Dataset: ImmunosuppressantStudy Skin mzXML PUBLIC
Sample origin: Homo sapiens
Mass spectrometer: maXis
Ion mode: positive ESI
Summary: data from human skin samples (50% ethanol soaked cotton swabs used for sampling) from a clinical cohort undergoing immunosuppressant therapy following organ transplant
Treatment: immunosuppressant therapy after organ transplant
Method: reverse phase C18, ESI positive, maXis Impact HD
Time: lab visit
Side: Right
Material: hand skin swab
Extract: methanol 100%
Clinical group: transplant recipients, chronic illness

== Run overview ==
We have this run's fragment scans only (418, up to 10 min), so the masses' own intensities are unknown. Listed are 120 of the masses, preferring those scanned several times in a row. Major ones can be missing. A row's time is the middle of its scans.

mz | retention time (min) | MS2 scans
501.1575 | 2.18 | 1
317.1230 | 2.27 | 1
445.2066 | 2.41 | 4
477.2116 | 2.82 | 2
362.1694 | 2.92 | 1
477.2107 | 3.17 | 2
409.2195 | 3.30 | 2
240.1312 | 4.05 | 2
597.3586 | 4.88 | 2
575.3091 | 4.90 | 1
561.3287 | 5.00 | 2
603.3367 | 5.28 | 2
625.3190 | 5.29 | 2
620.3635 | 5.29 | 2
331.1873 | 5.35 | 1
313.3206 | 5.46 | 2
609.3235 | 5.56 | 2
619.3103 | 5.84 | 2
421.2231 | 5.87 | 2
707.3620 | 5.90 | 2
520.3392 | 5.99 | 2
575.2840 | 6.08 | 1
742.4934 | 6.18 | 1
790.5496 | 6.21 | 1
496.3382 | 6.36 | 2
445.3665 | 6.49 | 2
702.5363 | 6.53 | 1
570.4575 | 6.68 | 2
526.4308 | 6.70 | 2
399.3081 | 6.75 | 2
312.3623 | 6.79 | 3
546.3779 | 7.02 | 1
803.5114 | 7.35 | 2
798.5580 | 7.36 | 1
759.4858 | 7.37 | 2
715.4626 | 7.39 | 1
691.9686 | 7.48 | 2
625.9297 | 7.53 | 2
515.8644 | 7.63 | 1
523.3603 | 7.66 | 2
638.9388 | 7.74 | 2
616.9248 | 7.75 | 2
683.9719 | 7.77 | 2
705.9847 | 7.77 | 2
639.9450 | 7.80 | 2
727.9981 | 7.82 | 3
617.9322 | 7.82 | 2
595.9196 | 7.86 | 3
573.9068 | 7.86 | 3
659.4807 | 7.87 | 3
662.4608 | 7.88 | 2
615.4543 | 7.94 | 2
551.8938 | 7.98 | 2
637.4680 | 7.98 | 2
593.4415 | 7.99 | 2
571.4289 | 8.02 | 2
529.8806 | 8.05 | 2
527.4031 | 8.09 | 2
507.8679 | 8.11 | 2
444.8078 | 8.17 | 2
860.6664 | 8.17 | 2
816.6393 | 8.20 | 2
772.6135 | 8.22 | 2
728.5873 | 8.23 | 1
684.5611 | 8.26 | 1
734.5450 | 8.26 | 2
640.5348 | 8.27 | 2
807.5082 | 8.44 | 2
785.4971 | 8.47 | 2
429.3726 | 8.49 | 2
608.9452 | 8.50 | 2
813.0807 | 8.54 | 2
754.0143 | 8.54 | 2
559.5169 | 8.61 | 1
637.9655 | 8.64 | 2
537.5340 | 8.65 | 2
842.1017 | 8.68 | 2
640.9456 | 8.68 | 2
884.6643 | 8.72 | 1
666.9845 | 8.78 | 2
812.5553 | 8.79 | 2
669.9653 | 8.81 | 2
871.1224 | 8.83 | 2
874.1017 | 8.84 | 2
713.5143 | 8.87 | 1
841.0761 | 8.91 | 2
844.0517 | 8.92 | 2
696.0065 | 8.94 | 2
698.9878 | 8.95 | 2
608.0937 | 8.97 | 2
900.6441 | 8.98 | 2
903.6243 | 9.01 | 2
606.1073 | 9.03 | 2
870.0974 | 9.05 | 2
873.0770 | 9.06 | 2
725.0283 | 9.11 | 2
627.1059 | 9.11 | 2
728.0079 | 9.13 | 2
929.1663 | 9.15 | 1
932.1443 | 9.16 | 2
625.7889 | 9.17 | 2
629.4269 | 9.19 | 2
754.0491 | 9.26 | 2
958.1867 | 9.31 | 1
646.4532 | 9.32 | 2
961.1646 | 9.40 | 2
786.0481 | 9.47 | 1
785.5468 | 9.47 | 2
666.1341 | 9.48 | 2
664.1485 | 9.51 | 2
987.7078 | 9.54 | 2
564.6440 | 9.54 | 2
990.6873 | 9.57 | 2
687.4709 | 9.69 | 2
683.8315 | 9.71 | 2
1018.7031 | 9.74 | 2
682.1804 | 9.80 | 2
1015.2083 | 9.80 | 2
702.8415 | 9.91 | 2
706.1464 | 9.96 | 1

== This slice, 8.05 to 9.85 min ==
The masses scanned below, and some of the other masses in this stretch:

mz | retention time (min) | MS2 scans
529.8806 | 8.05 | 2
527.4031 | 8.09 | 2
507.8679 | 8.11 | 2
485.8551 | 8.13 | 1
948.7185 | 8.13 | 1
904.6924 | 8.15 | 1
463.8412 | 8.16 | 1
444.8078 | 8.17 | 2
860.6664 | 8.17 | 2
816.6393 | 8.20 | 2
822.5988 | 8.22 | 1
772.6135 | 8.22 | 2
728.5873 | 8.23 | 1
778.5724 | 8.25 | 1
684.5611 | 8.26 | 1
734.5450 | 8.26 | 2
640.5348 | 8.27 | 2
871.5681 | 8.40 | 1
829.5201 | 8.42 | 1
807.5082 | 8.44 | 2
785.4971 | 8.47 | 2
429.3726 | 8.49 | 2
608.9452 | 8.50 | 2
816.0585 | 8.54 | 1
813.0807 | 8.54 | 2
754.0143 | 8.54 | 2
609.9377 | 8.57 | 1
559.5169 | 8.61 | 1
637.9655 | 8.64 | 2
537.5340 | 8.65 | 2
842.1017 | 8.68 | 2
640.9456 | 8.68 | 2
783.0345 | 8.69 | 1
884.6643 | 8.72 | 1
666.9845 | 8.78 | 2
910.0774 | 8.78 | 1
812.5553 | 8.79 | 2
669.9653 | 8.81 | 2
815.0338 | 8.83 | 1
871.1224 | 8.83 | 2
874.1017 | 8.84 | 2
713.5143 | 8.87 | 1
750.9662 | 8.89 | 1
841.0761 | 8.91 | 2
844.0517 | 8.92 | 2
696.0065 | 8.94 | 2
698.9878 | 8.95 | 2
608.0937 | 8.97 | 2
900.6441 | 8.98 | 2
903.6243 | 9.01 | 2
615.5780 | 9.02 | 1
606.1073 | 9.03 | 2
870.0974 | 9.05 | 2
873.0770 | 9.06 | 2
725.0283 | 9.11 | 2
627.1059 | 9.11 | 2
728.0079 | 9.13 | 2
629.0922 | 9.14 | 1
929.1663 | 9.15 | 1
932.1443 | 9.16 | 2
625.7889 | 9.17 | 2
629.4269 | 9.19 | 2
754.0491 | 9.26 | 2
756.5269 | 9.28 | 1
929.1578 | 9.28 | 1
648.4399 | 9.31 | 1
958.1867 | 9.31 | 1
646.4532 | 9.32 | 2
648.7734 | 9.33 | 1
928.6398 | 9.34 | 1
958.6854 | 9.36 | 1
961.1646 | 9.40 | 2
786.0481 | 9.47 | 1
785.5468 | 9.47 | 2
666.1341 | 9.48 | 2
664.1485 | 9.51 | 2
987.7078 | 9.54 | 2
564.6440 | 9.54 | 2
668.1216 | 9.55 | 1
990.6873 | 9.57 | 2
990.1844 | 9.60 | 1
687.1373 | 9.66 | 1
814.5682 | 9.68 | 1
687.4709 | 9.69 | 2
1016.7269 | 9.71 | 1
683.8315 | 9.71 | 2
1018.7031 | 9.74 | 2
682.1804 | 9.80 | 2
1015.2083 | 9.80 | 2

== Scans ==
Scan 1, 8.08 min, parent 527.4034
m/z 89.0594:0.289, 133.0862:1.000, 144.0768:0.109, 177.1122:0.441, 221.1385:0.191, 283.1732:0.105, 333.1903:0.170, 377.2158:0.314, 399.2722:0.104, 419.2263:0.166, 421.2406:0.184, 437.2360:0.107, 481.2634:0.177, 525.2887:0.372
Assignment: By mass alone: 89.0594 C4H9O2+. Possible markers: 89.0594 (polyethylene glycol unit).

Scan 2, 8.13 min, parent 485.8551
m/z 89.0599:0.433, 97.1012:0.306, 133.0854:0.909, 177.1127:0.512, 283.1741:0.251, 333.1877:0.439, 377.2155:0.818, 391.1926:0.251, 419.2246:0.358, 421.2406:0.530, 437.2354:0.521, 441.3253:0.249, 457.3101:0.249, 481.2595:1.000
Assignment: By mass alone: 97.1012 C7H13+, 89.0599 C4H9O2+. Possible markers: 89.0599 (polyethylene glycol unit).

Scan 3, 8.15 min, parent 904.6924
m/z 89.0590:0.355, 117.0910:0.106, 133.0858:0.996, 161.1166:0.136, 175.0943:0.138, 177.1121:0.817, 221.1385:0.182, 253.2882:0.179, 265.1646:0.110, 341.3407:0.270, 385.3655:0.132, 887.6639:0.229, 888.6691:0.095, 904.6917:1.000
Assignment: Tentatively CCCCCCCCCCCCCCCCCCOCCOCCOCCOCCOCCOCCOCCOCCOCCOCCOCCOCCOCCOCCO or a related isomer (C46H94O15, [M+NH4]+).
Chance of each structure for C46H94O15 [M+NH4]+:
  CCCCCCCCCCCCCCCCCCOCCOCCOCCOCCOCCOCCOCCOCCOCCOCCOCCOCCOCCOCCO 0.35
  other 0.65
Peaks:
  89.0590: C4H9O2+
  117.0910: C6H13O2+
  133.0858: C6H13O3+
  161.1166: C8H17O3+
  177.1121: C8H17O4+
  221.1385: C10H21O5+
  253.2882: C18H37+
  265.1646: C12H25O6+
  341.3407: C22H45O2+
  385.3655: C24H49O3+
  887.6639: C46H95O15+ (NH3 lost)
  904.6917: precursor

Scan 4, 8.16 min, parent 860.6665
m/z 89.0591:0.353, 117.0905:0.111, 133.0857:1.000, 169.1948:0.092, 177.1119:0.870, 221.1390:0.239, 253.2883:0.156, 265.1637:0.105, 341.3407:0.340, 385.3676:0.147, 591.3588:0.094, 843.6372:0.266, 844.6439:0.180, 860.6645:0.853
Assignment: Ion C44H94NO14+, likely [M+NH4]+ of C44H90O14; structure open.
Chance of each structure for C44H90O14 [M+NH4]+:
  CCCCCCCCCCCCCCCCCCOCCOCCOCCOCCOCCOCCOCCOCCOCCOCCOCCOCCOCCO 0.33
  other 0.67
Peaks:
  89.0591: C4H9O2+
  117.0905: C6H13O2+
  133.0857: C6H13O3+
  169.1948: C12H25+
  177.1119: C8H17O4+
  221.1390: C10H21O5+
  253.2883: C18H37+
  265.1637: C12H25O6+
  341.3407: C22H45O2+
  385.3676: C24H49O3+
  591.3588: C26H55O14+
  843.6372: C44H91O14+ (NH3 lost)
  860.6645: precursor

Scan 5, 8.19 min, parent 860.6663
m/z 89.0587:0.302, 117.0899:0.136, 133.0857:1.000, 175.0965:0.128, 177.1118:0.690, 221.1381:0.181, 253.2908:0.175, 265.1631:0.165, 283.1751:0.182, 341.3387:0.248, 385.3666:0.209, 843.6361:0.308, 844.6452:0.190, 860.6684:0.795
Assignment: Ion C44H94NO14+, likely [M+NH4]+ of C44H90O14; structure open.
Chance of each structure for C44H90O14 [M+NH4]+:
  CCCCCCCCCCCCCCCCCCOCCOCCOCCOCCOCCOCCOCCOCCOCCOCCOCCOCCOCCO 0.33
  other 0.67
Peaks:
  89.0587: C4H9O2+
  133.0857: C6H13O3+
  175.0965: C8H15O4+
  177.1118: C8H17O4+
  221.1381: C10H21O5+
  253.2908: C18H37+
  265.1631: C12H25O6+
  283.1751: C12H27O7+
  385.3666: C24H49O3+
  843.6361: C44H91O14+ (NH3 lost)
  860.6684: precursor

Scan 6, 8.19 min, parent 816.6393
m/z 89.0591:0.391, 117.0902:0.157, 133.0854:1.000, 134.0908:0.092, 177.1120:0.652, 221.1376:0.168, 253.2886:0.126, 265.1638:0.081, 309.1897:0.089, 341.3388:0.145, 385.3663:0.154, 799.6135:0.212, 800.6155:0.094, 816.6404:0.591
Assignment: Tentatively CCCCCCCCCCCCCCCCCCOCCOCCOCCOCCOCCOCCOCCOCCOCCOCCOCCOCCO or a related isomer (C42H86O13, [M+NH4]+).
Chance of each structure for C42H86O13 [M+NH4]+:
  CCCCCCCCCCCCCCCCCCOCCOCCOCCOCCOCCOCCOCCOCCOCCOCCOCCOCCO 0.40
  CC(CCC(COCCOCCOCCOCCOCCOCCOCCOCCOCCOCCOCCOCCO)C(C)CC(C)(C)C)CC(C)(C)C 0.03
  other 0.57
Peaks:
  89.0591: C4H9O2+
  117.0902: C6H13O2+
  133.0854: C6H13O3+
  177.1120: C8H17O4+
  221.1376: C10H21O5+
  253.2886: C18H37+
  265.1638: C12H25O6+
  309.1897: C14H29O7+
  385.3663: C24H49O3+
  799.6135: C42H87O13+ (NH3 lost)
  816.6404: precursor

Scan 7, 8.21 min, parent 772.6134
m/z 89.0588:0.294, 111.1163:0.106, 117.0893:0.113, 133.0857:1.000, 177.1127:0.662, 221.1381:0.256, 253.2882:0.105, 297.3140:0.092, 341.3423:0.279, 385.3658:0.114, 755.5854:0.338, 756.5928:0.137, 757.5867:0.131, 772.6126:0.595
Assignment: Ion C40H86NO12+, likely [M+NH4]+ of C40H82O12; structure open. Likely class: Organooxygen compounds.
Chance of each structure for C40H82O12 [M+NH4]+:
  CCCCCCCCCCCCCCCCCCOCCOCCOCCOCCOCCOCCOCCOCCOCCOCCOCCO 0.45
  other 0.55
Peaks:
  89.0588: C4H9O2+
  111.1163: C8H15+
  133.0857: C6H13O3+
  177.1127: C8H17O4+
  221.1381: C10H21O5+
  253.2882: C18H37+
  297.3140: C20H41O+
  341.3423: C22H45O2+
  385.3658: C24H49O3+
  755.5854: C40H83O12+ (NH3 lost)
  772.6126: precursor

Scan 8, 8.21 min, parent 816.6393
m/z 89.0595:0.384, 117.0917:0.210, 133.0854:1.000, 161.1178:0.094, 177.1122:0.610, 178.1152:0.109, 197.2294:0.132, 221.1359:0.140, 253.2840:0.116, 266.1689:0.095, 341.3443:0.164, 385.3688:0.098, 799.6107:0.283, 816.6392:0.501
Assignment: Tentatively CCCCCCCCCCCCCCCCCCOCCOCCOCCOCCOCCOCCOCCOCCOCCOCCOCCOCCO or a related isomer (C42H86O13, [M+NH4]+).
Chance of each structure for C42H86O13 [M+NH4]+:
  CCCCCCCCCCCCCCCCCCOCCOCCOCCOCCOCCOCCOCCOCCOCCOCCOCCOCCO 0.40
  CC(CCC(COCCOCCOCCOCCOCCOCCOCCOCCOCCOCCOCCOCCO)C(C)CC(C)(C)C)CC(C)(C)C 0.03
  other 0.57
Peaks:
  89.0595: C4H9O2+
  117.0917: C6H13O2+
  133.0854: C6H13O3+
  161.1178: C8H17O3+
  177.1122: C8H17O4+
  385.3688: C24H49O3+
  799.6107: C42H87O13+ (NH3 lost)
  816.6392: precursor

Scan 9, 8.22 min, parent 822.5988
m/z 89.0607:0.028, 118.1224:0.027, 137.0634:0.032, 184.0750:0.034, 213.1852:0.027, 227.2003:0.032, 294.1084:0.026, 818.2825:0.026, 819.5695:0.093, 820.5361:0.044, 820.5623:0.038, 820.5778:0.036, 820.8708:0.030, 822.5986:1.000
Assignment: By mass alone: 118.1224 C6H16NO+, 89.0607 C4H9O2+. Possible markers: 89.0607 (polyethylene glycol unit).

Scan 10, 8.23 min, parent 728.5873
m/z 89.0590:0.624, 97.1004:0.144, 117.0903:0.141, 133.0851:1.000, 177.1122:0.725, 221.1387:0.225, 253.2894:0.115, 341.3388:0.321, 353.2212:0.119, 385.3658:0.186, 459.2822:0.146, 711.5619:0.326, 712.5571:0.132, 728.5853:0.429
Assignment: Tentatively CCCCCCCCCCCCCCCCCCOCCOCCOCCOCCOCCOCCOCCOCCOCCOCCO or a related isomer (C38H78O11, [M+NH4]+). Likely class: Organooxygen compounds.
Chance of each structure for C38H78O11 [M+NH4]+:
  CCCCCCCCCCCCCCCCCCOCCOCCOCCOCCOCCOCCOCCOCCOCCOCCO 0.38
  other 0.62
Peaks:
  97.1004: C7H13+
  117.0903: C6H13O2+
  253.2894: C18H37+
  353.2212: C19H31NO5+•
  385.3658: C24H49O3+
  459.2822: C20H43O11+
  711.5619: C38H79O11+ (NH3 lost)
  712.5571: C37H78NO11+ (CH4 lost)
  728.5853: precursor

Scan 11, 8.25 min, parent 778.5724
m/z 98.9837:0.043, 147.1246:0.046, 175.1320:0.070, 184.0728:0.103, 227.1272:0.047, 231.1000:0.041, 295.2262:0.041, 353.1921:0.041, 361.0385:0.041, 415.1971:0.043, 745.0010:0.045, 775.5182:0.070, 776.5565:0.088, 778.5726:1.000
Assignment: Level 4: C45H81NO7P+.
Peaks:
  98.9837: H4O4P+
  175.1320: C9H19O3+
  184.0728: C5H15NO4P+
  227.1272: C12H19O4+
  231.1000: C7H20O6P+
  295.2262: C18H31O3+
  353.1921: C26H25O+
  778.5726: precursor

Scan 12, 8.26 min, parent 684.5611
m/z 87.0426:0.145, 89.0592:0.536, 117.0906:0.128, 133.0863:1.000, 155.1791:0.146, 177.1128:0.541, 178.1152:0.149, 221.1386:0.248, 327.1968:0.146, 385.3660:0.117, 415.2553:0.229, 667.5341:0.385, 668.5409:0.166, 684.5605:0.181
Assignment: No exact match. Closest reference: Polidocanol, CCCCCCCCCCCCOCCOCCOCCOCCOCCOCCOCCOCCOCCO ([M+NH4]+ 600.4681), shifted by +84.0939 (+C6H12). So [M+NH4]+ of C36H74O10. The link is tentative.
Peaks:
  117.0906: C6H13O2+
  155.1791: C11H23+
  415.2553: C18H39O10+
  667.5341: C36H75O10+ (NH3 lost)
  684.5605: precursor

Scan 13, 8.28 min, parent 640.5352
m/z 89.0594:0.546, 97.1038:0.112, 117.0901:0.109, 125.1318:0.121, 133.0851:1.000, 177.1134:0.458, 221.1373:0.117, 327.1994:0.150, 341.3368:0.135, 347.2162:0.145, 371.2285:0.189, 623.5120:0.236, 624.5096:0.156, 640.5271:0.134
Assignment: Likely CCCCCCCCCCCCCCCCCCOCCOCCOCCOCCOCCOCCOCCOCCO or a close isomer (C34H70O9, [M+NH4]+). Likely class: Organooxygen compounds.
Peaks:
  117.0901: C6H13O2+
  125.1318: C9H17+
  327.1994: C14H31O8+
  371.2285: C16H35O9+
  623.5120: C34H71O9+ (NH3 lost)

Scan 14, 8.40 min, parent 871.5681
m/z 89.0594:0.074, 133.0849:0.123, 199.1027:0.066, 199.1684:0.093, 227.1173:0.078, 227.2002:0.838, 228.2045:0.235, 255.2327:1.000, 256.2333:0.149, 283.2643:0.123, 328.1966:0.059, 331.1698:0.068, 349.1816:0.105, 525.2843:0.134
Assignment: By mass alone: 89.0594 C4H9O2+.

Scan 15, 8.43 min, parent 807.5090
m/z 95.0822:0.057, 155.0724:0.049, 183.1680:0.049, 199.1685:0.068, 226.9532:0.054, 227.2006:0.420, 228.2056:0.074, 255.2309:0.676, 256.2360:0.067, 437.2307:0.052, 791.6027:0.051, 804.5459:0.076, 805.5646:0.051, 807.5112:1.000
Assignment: Unknown.

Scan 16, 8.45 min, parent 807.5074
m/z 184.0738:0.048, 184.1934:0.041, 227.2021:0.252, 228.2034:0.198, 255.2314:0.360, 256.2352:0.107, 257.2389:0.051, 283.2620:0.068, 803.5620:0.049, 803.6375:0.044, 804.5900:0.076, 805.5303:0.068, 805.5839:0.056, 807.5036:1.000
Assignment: Not annotated.

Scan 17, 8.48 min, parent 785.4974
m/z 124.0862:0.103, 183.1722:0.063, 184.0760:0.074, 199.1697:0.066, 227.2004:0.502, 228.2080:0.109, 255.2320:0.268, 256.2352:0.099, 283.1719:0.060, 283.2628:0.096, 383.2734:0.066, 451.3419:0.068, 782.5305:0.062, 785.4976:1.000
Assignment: Not annotated.

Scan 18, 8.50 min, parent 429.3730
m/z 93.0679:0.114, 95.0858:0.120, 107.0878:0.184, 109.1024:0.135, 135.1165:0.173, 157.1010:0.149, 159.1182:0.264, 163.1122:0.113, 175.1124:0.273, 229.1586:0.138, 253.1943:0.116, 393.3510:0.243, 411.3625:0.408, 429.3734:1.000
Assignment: Tentatively CCC(CCC(C)C1CCC2C3C(=O)C=C4CC(O)CCC4(C)C3CCC12C)C(C)C or a related isomer (C29H48O2, [M+H]+). Likely class: Steroids and steroid derivatives.
Chance of each structure for C29H48O2 [M+H]+:
  CCC(CCC(C)C1CCC2C3C(=O)C=C4CC(O)CCC4(C)C3CCC12C)C(C)C 0.24
  6alpha-hydroxystigmast-4-en-3-one, CCC(CCC(C)C1CCC2C3CC(O)C4=CC(=O)CCC4(C)C3CCC12C)C(C)C 0.10
  CCC(CCC(C)C1CCC2C3C(C=O)=C4CC(O)CCC4(C)C3CCC12C)C(C)C 0.05
  other 0.61
Peaks:
  95.0858: C7H11+
  135.1165: C10H15+
  157.1010: C12H13+
  163.1122: C11H15O+
  175.1124: C12H15O+
  229.1586: C16H21O+
  393.3510: C29H45+ (2 H2O lost)
  411.3625: C29H47O+ (H2O lost)
  429.3734: precursor

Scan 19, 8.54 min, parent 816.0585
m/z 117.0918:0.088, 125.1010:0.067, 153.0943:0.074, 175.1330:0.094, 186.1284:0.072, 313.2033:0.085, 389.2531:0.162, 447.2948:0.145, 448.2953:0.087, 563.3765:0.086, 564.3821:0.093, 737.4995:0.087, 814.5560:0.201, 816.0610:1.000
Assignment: By mass alone: 117.0918 C6H13O2+.

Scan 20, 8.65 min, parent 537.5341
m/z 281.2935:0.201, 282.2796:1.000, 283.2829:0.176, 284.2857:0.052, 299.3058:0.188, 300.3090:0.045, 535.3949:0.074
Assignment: Best ion formula, uncertain: C34H69N2O2+. This scan alone may not settle the call.
Chance of each structure for C34H68N2O2 [M+H]+:
  N-[2-(hexadecanoylamino)ethyl]hexadecanamide, CCCCCCCCCCCCCCCC(=O)NCCNC(=O)CCCCCCCCCCCCCCC 0.25
  2-hexyl-N-[2-(2-hexyldecanoylamino)ethyl]decanamide, CCCCCCCCC(CCCCCC)C(=O)NCCNC(=O)C(CCCCCC)CCCCCCCC 0.03
  other 0.72
Peaks:
  281.2935: C18H37N2+
  282.2796: C18H36NO+
  299.3058: C18H39N2O+

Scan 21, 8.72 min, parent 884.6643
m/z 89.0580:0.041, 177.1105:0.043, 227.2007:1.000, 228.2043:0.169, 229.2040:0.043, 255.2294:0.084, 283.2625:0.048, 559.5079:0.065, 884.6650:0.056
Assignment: Best ion formula, uncertain: C46H94NO14+.
Peaks:
  227.2007: C14H27O2+
  283.2625: C18H35O2+
  884.6650: precursor

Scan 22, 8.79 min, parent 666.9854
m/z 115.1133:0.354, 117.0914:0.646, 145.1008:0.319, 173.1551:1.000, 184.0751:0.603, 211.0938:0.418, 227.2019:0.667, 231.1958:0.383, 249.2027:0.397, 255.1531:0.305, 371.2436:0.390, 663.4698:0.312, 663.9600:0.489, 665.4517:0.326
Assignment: By mass alone: 145.1008 C11H13+, 117.0914 C6H13O2+.

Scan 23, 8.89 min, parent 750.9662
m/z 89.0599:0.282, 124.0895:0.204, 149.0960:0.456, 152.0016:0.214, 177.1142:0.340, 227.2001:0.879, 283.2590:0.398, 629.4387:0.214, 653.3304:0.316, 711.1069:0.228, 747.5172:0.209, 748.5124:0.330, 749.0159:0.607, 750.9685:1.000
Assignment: By mass alone: 89.0599 C4H9O2+. Possible markers: 89.0599 (polyethylene glycol unit).

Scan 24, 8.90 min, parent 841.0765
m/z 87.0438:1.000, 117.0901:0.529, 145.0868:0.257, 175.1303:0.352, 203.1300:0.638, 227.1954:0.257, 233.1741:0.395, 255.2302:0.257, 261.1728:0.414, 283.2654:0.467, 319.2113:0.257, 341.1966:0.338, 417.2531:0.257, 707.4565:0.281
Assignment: By mass alone: 145.0868 C7H13O3+, 87.0438 C4H7O2+.

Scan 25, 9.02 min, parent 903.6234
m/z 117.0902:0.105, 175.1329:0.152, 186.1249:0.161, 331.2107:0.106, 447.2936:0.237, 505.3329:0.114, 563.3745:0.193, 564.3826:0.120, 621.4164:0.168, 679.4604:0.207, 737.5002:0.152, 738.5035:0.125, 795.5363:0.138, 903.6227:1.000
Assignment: No confident match or formula.

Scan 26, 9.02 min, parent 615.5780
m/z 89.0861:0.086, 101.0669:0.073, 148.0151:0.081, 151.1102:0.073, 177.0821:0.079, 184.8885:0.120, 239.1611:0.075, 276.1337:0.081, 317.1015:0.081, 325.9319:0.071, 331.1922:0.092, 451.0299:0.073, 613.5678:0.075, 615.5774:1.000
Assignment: Ion formula C38H76N2NaO2+; adduct and structure open. Another ion of the same compound would help confirm this.

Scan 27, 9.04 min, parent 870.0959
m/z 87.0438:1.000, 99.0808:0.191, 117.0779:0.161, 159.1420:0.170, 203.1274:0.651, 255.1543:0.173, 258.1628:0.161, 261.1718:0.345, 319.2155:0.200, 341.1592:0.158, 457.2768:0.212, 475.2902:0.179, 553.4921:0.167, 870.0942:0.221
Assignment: By mass alone: 99.0808 C6H11O+, 87.0438 C4H7O2+.

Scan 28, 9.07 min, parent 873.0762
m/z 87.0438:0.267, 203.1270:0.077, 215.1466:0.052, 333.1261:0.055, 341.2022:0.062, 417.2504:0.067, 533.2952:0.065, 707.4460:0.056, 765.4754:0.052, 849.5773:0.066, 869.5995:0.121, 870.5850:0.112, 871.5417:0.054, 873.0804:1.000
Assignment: By mass alone: 87.0438 C4H7O2+.

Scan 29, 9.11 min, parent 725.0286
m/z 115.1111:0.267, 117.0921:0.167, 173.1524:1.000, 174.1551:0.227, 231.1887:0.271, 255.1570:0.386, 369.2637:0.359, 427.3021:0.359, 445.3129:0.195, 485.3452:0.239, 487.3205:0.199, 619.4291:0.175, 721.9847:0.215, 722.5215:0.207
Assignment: By mass alone: 117.0921 C6H13O2+.

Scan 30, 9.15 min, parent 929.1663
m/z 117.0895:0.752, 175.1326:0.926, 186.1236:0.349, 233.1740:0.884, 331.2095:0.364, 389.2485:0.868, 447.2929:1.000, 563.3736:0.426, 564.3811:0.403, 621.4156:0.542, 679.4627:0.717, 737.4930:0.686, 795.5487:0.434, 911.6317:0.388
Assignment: Unknown.

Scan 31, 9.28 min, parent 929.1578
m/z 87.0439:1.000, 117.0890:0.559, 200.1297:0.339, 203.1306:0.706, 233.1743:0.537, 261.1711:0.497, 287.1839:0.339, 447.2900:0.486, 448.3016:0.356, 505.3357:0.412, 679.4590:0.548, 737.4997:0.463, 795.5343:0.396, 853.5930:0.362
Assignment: By mass alone: 87.0439 C4H7O2+.

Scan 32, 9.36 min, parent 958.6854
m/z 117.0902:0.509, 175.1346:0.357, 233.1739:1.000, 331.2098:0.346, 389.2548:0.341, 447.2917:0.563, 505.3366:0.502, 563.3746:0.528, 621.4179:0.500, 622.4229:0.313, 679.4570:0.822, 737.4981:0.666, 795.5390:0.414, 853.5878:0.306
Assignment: No annotation.

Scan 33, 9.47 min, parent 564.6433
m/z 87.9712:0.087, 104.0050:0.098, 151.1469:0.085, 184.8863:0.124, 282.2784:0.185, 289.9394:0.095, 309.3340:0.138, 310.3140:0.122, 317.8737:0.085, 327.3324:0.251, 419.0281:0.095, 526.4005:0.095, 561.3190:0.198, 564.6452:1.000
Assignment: Best ion formula, uncertain: C39H82N+. This scan alone may not settle the call.

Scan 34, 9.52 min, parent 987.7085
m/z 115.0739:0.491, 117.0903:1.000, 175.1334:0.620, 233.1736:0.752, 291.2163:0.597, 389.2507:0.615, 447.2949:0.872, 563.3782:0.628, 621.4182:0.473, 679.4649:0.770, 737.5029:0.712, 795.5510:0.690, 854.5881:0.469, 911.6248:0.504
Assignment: Unknown.

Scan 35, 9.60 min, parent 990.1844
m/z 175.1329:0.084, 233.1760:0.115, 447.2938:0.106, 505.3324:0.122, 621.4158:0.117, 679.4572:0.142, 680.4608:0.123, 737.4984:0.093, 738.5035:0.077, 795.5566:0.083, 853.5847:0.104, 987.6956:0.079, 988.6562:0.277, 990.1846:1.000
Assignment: Unknown.

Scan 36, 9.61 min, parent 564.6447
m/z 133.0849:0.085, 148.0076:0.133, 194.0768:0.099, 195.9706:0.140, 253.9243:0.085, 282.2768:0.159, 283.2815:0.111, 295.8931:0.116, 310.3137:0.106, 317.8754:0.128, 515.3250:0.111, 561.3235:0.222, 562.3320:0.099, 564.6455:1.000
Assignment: Ion formula C39H82N+; adduct and structure open. This scan alone may not settle the call. Some main peaks are unassigned, so the spectrum may be mixed.

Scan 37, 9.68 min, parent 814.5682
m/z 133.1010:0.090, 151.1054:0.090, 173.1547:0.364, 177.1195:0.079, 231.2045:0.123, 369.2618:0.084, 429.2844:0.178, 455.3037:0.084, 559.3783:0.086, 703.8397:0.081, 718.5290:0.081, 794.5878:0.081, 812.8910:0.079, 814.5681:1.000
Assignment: By mass alone: 173.1547 C10H21O2+, 133.1010 C10H13+.

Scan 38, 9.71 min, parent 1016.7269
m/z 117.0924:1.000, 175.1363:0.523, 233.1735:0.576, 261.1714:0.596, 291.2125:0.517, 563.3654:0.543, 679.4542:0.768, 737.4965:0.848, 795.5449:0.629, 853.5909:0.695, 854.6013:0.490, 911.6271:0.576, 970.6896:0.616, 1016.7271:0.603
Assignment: Mass differences fit C2H6O to 970.6896.

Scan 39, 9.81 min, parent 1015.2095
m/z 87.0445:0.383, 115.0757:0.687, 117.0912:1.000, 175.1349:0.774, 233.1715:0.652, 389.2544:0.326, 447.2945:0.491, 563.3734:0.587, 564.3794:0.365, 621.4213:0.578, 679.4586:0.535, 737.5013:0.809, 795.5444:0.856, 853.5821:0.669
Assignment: By mass alone: 115.0757 C6H11O2+, 87.0445 C4H7O2+.

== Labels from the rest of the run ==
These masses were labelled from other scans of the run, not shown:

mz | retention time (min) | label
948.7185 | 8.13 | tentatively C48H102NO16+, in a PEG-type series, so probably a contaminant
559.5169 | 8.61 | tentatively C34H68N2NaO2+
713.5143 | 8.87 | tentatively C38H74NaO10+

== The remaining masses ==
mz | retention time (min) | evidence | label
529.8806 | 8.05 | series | probably a PEG-type polymer or detergent, in a series with steps of C2H4O
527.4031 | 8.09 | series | probably a PEG-type polymer or detergent, in a series with steps of C2H4O
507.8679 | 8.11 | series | probably a PEG-type polymer or detergent, in a series with steps of C2H4O
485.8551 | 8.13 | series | probably a PEG-type polymer or detergent, in a series with steps of C2H4O
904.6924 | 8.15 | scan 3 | tentatively CCCCCCCCCCCCCCCCCCOCCOCCOCCOCCOCCOCCOCCOCCOCCOCCOCCOCCOCCOCCO or an isomer, C46H94O15 [M+NH4]+, usually a lab contaminant
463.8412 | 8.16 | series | probably a PEG-type polymer or detergent, in a series with steps of C2H4O
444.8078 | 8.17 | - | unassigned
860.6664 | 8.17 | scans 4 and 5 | probably C44H90O14 [M+NH4]+, in a PEG-type series, so probably a contaminant
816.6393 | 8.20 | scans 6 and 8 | tentatively CCCCCCCCCCCCCCCCCCOCCOCCOCCOCCOCCOCCOCCOCCOCCOCCOCCOCCO or an isomer, C42H86O13 [M+NH4]+, usually a lab contaminant
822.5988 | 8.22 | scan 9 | unassigned
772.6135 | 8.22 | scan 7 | probably C40H82O12 [M+NH4]+, in a PEG-type series, so probably a contaminant
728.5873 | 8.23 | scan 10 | tentatively CCCCCCCCCCCCCCCCCCOCCOCCOCCOCCOCCOCCOCCOCCOCCOCCO or an isomer, C38H78O11 [M+NH4]+, usually a lab contaminant
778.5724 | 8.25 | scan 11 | C45H81NO7P+
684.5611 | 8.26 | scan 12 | probably C36H74O10 [M+NH4]+, in a PEG-type series, so probably a contaminant
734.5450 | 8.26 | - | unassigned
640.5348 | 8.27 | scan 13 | likely CCCCCCCCCCCCCCCCCCOCCOCCOCCOCCOCCOCCOCCOCCO or an isomer, C34H70O9 [M+NH4]+, usually a lab contaminant
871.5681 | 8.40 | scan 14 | unassigned
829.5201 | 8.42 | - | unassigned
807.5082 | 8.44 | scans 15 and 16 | unassigned
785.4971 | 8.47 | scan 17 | unassigned
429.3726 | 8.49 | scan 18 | tentatively CCC(CCC(C)C1CCC2C3C(=O)C=C4CC(O)CCC4(C)C3CCC12C)C(C)C or an isomer, C29H48O2 [M+H]+
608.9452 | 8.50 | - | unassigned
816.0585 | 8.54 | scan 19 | unassigned
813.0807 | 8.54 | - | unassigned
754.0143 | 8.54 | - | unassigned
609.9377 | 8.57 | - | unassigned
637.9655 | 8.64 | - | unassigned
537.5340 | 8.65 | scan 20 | tentatively C34H69N2O2+
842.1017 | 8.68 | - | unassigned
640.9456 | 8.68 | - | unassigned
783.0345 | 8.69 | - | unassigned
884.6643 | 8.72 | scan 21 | tentatively C46H94NO14+
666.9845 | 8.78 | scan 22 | unassigned
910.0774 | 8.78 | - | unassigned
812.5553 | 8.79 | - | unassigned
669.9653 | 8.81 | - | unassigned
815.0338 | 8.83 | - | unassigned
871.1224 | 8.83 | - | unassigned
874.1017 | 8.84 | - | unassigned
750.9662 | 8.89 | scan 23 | unassigned
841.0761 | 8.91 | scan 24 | unassigned
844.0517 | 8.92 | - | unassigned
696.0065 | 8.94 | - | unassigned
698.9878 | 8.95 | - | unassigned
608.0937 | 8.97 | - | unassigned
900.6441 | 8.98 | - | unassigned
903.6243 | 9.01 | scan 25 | unassigned
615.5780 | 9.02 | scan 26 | probably C38H76N2NaO2+
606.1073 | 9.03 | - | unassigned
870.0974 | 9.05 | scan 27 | unassigned
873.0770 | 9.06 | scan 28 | unassigned
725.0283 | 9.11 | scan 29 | unassigned
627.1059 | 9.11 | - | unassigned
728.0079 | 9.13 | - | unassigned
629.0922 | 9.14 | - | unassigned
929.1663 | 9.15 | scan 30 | unassigned
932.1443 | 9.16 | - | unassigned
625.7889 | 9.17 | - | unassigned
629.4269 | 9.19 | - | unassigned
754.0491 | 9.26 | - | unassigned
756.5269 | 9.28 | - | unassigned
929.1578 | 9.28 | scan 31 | unassigned
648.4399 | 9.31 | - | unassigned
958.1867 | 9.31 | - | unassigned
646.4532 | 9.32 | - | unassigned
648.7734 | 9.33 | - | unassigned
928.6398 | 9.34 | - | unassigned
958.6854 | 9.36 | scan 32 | unassigned
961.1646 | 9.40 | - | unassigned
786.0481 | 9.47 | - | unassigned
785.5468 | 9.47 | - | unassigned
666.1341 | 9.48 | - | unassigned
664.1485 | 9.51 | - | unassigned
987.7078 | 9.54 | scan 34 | unassigned
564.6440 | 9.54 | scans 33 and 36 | tentatively C39H82N+
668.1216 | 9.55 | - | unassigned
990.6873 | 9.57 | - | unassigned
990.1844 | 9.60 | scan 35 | unassigned
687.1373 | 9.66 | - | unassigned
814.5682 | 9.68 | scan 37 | unassigned
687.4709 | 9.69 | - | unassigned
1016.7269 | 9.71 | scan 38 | unassigned
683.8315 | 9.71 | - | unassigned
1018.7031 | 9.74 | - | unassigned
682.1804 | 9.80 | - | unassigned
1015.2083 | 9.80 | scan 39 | unassigned